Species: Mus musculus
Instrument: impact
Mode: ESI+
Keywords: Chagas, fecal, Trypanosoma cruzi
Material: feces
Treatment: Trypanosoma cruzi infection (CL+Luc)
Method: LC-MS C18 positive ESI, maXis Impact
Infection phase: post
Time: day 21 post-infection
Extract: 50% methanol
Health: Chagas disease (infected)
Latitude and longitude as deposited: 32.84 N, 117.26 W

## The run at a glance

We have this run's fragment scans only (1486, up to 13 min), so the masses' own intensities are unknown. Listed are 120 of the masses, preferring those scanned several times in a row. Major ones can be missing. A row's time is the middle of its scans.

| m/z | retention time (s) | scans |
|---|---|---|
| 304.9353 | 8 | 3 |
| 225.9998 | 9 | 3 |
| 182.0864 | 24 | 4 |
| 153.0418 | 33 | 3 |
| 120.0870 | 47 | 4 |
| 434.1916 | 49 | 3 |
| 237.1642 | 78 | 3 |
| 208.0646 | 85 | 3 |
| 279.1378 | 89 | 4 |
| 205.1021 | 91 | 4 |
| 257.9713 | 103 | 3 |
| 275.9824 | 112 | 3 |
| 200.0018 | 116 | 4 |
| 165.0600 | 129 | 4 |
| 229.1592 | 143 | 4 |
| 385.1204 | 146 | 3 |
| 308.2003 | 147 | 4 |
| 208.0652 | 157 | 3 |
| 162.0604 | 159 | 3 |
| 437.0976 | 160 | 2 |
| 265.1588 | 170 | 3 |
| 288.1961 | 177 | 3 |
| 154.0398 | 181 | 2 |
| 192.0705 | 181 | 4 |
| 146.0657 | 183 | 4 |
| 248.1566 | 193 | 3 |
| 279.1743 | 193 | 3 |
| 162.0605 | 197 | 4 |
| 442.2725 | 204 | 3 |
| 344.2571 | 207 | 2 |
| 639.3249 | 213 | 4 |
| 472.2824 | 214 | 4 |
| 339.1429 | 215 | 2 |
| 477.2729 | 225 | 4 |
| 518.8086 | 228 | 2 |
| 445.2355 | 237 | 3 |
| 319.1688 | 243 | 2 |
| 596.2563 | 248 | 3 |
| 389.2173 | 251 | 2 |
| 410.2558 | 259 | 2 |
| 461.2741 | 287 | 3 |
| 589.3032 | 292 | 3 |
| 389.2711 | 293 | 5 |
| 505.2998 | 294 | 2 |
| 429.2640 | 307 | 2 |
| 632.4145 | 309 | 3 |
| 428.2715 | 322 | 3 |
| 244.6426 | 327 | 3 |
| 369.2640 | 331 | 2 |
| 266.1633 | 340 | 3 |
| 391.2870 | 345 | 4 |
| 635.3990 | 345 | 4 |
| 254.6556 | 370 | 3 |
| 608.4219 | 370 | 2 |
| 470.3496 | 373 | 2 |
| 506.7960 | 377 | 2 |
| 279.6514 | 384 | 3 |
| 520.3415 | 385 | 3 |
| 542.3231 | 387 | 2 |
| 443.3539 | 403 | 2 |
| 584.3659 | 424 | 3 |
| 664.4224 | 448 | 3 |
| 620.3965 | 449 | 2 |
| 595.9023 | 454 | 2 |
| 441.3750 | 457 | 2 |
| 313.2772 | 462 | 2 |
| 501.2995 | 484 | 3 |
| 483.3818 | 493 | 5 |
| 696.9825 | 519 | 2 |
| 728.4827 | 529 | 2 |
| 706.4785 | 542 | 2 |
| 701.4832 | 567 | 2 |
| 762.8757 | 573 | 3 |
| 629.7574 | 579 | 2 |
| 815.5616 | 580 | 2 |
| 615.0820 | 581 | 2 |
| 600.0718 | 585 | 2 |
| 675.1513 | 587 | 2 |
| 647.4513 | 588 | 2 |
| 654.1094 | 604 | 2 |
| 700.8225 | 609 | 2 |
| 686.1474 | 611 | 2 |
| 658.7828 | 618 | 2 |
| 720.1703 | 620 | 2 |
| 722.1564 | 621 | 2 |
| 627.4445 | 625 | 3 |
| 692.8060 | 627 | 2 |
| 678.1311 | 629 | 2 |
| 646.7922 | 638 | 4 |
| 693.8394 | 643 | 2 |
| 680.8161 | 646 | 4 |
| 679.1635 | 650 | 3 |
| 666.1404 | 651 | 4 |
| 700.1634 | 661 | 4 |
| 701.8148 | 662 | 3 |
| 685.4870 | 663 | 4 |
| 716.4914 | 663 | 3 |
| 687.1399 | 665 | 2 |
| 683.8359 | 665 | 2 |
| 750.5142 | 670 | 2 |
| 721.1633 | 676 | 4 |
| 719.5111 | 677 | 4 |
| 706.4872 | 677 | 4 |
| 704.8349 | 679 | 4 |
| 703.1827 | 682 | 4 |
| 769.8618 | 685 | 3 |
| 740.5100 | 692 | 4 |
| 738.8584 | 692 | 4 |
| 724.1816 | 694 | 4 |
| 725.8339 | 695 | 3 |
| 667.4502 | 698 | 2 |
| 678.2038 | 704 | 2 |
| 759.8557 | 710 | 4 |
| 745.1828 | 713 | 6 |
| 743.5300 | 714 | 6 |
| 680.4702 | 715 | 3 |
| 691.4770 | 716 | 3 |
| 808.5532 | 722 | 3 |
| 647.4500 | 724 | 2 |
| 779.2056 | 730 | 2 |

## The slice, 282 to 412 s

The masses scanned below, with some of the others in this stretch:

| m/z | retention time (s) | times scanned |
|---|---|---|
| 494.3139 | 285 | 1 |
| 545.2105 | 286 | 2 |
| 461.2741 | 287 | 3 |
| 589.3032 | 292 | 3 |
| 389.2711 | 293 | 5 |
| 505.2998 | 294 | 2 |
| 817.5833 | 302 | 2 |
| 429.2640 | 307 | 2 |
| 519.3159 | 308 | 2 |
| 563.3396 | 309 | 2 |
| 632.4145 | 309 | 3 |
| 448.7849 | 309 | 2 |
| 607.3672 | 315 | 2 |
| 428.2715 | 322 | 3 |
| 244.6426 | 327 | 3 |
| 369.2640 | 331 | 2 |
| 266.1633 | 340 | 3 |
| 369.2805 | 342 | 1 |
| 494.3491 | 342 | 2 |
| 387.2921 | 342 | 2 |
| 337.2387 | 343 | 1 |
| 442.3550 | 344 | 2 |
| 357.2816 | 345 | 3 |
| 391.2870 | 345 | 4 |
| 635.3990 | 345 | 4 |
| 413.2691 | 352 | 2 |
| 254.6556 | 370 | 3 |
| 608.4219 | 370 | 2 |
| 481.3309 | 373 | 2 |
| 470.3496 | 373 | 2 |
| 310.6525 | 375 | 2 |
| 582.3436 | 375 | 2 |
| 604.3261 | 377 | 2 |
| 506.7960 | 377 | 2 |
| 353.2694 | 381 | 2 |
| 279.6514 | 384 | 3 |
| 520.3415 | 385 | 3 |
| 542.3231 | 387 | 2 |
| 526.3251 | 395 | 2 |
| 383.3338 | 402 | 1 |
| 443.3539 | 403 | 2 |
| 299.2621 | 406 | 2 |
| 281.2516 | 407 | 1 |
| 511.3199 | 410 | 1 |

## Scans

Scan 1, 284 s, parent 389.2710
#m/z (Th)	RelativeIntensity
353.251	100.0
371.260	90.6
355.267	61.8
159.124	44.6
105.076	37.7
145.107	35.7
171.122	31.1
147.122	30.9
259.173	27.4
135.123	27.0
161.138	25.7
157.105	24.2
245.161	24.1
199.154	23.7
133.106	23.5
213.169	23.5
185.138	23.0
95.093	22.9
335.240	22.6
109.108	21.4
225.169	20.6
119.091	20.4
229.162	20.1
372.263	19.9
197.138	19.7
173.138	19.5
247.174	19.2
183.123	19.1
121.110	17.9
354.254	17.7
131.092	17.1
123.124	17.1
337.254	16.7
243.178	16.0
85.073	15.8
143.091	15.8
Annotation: Ion formula C24H37O4+; adduct and structure open. A better scan would help confirm this. Some main peaks are unassigned, so the spectrum may be mixed.

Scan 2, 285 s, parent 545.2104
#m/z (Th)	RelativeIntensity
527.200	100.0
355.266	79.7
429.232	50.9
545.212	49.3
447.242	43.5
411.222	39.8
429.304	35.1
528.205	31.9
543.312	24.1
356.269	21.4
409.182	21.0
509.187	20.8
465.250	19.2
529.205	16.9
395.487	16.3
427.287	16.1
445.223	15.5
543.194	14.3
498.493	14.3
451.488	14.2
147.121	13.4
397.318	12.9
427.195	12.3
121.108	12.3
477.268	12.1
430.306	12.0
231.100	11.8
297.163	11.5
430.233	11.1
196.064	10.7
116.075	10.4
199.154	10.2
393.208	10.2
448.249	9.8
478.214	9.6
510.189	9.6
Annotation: Neutral losses: H2O to 527.200, 2 H2O to 509.187.

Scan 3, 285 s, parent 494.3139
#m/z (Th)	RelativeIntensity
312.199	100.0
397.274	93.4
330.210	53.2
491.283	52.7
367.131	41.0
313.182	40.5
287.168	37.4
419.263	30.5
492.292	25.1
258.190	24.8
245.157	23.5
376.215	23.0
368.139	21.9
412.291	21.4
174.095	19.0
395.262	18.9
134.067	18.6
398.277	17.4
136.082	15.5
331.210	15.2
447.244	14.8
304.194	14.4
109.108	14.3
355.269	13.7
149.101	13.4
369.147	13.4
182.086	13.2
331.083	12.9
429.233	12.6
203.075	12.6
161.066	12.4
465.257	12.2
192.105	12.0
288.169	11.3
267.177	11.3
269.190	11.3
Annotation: Tentative composition C27H44NO7+. The call may need more than this one scan.

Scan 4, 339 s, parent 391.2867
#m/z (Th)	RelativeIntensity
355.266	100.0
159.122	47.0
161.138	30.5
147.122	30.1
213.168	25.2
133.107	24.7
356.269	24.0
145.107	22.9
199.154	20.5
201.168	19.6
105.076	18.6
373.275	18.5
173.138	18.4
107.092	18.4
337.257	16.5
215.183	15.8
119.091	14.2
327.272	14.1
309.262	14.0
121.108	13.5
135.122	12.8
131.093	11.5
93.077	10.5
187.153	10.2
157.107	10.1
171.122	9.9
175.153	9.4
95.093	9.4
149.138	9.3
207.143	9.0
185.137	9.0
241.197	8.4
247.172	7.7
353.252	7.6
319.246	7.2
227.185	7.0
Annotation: Ion formula C24H39O4+; adduct and structure open. A better scan would help confirm this. Some main peaks are unassigned, so the spectrum may be mixed.

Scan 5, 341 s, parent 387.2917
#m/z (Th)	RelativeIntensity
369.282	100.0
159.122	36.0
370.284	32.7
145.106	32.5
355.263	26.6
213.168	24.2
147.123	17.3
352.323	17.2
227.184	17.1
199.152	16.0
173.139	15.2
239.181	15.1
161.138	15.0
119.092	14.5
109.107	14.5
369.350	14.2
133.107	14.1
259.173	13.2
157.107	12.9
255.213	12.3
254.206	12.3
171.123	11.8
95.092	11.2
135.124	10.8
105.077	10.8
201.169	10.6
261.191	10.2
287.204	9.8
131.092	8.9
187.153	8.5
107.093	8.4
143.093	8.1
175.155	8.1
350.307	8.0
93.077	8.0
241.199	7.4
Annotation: Ion formula C25H39O3+; adduct and structure open. Some main peaks are unassigned, so the spectrum may be mixed.

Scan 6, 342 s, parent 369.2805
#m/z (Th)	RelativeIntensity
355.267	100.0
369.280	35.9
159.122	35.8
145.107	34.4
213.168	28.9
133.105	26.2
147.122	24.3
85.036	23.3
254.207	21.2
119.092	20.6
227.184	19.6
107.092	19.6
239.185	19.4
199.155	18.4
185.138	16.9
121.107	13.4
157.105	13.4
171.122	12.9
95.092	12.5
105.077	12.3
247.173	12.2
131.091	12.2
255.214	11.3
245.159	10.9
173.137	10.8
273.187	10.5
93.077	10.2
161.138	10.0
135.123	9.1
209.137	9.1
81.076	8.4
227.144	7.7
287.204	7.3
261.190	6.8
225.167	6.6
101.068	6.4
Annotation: Tentative composition C25H37O2+. Some main peaks are unassigned, so the spectrum may be mixed.

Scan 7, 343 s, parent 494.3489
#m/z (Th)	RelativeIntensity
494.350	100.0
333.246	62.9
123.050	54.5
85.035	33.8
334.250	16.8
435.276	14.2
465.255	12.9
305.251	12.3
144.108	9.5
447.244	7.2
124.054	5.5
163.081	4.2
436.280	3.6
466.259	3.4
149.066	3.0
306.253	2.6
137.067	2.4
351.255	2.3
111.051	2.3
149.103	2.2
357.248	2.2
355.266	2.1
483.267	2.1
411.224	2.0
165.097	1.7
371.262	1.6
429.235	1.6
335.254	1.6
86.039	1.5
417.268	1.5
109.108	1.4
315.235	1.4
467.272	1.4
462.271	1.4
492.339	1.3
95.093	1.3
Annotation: Tentative composition C28H48NO6+.

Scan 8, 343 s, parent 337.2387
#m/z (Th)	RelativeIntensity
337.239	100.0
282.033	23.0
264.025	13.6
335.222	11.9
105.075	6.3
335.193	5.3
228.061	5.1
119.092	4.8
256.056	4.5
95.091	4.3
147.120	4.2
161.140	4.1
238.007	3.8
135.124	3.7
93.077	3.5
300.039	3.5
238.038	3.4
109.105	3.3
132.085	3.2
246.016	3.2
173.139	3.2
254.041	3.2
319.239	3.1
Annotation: Tentative composition C20H33O4+. A better scan would help confirm this.

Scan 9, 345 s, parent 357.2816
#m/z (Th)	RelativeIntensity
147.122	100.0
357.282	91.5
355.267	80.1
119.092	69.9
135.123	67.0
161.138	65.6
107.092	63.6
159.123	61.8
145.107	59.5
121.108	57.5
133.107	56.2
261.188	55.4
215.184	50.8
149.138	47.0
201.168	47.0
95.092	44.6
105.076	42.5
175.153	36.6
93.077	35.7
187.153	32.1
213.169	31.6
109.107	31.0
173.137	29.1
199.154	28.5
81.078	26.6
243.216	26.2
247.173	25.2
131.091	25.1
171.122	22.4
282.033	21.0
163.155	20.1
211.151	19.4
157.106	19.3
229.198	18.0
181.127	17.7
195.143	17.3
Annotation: Tentative composition C24H37O2+. Some main peaks are unassigned, so the spectrum may be mixed.

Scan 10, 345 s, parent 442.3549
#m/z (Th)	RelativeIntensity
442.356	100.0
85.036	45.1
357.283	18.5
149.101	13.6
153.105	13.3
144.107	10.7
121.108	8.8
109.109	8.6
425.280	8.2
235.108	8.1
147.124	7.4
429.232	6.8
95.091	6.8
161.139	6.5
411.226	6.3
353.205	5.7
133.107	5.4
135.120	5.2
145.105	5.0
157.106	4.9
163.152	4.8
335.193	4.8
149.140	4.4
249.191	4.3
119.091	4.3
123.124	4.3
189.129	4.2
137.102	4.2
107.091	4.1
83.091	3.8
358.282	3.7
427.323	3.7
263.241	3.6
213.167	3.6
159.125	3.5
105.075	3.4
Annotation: Tentative composition C25H48NO5+. A better scan would help confirm this.

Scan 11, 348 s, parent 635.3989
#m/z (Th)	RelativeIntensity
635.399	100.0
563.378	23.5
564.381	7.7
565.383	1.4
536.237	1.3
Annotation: C30H60NaO12+; most likely C30H60O12 as [M+Na]+. No structure assigned. This ion alone may not settle the call.

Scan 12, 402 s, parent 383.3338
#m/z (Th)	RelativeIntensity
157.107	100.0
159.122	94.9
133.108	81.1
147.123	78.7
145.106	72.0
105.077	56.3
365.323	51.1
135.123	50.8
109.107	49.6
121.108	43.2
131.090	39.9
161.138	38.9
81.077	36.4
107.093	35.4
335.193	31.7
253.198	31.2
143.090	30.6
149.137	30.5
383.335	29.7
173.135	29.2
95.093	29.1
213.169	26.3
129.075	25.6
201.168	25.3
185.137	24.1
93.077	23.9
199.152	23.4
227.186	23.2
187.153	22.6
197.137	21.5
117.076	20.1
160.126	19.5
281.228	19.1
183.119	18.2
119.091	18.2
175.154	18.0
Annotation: Ion formula C27H43O+; adduct and structure open. Some main peaks are unassigned, so the spectrum may be mixed.

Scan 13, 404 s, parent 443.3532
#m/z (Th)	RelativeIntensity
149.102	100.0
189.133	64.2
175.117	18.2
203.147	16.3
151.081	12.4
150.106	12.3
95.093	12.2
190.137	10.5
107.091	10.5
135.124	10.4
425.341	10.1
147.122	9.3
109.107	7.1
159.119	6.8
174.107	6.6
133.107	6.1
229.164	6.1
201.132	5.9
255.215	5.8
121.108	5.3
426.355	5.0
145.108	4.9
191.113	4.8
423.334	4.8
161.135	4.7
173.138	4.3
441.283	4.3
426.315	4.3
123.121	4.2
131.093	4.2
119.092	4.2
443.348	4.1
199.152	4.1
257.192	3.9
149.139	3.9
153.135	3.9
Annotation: Ion formula C29H47O3+; adduct and structure open. A better scan would help confirm this. Some main peaks are unassigned, so the spectrum may be mixed.

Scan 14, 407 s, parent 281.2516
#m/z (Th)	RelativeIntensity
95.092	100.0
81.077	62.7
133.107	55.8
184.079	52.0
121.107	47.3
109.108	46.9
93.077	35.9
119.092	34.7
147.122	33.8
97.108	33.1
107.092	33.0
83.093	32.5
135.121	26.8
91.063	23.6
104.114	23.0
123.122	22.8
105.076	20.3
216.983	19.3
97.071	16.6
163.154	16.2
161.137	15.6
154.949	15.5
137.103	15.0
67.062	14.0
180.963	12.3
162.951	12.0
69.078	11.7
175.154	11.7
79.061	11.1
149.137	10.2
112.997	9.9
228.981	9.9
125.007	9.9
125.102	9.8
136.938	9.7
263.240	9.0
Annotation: Ion formula C18H33O2+; adduct and structure open. Some main peaks are unassigned, so the spectrum may be mixed.

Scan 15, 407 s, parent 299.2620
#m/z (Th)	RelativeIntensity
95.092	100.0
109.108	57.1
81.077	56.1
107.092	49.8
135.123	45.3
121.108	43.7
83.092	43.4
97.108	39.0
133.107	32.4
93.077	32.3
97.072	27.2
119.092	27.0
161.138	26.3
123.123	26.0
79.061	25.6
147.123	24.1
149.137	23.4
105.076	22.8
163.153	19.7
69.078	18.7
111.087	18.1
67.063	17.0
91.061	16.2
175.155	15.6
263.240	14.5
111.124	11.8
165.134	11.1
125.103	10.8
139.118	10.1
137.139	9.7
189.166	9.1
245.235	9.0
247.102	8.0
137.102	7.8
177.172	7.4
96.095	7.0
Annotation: Ion formula C18H35O3+; adduct and structure open. This ion alone may not settle the call. Some main peaks are unassigned, so the spectrum may be mixed.

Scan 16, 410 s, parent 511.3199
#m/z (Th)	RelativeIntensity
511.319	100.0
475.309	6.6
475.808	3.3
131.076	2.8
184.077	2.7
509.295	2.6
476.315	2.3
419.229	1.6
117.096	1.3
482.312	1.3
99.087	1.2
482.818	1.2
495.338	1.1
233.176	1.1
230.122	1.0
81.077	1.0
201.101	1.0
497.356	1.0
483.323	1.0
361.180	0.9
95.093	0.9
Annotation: Tentative composition C26H49NaO6P+. This ion alone may not settle the call.

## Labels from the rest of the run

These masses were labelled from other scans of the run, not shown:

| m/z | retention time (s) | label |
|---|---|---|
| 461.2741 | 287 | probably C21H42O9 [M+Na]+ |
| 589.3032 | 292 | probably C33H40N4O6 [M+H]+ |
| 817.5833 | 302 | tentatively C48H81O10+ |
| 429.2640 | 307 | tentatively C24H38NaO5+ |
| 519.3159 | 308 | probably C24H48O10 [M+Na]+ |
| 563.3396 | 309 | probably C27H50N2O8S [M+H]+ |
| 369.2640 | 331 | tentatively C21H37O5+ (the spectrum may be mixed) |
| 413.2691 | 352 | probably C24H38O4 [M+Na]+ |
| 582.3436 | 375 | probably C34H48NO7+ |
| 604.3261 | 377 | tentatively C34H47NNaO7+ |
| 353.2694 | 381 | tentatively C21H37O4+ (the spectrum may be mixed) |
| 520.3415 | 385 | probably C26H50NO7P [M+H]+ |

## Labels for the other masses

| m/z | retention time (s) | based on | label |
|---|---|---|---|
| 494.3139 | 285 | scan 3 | tentatively C27H44NO7+ |
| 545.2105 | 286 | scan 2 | unassigned |
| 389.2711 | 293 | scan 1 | probably C24H37O4+ (the spectrum may be mixed) |
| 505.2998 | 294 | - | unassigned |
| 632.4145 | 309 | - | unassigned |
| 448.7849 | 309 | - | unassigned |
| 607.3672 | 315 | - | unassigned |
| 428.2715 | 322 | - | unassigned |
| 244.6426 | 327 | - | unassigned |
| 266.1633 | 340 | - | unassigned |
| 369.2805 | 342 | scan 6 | tentatively C25H37O2+ (the spectrum may be mixed) |
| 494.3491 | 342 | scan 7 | tentatively C28H48NO6+ |
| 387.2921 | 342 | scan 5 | probably C25H39O3+ (the spectrum may be mixed) |
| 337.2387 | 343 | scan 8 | tentatively C20H33O4+ |
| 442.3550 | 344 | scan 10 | tentatively C25H48NO5+ |
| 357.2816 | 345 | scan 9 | tentatively C24H37O2+ (the spectrum may be mixed) |
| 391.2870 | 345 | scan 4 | probably C24H39O4+ (the spectrum may be mixed) |
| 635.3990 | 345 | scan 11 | probably C30H60O12 [M+Na]+ |
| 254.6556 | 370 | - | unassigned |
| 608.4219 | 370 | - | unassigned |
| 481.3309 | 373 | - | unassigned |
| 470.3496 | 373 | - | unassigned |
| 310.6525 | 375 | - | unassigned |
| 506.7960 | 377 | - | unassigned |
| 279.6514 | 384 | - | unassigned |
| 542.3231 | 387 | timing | probably [M+Na]+ of the molecule that gives 520.3415 (C26H50NO7P) |
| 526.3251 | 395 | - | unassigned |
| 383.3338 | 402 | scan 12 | probably C27H43O+ (the spectrum may be mixed) |
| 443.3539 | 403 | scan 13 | probably C29H47O3+ (the spectrum may be mixed) |
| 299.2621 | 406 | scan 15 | probably C18H35O3+ (the spectrum may be mixed) |
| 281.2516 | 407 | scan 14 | probably C18H33O2+ (the spectrum may be mixed) |
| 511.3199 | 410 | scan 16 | tentatively C26H49NaO6P+ |

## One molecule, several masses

- At 385 s, 2 masses probably come from one molecule, C26H50NO7P: 520.3415 [M+H]+ and 542.3231 [M+Na]+.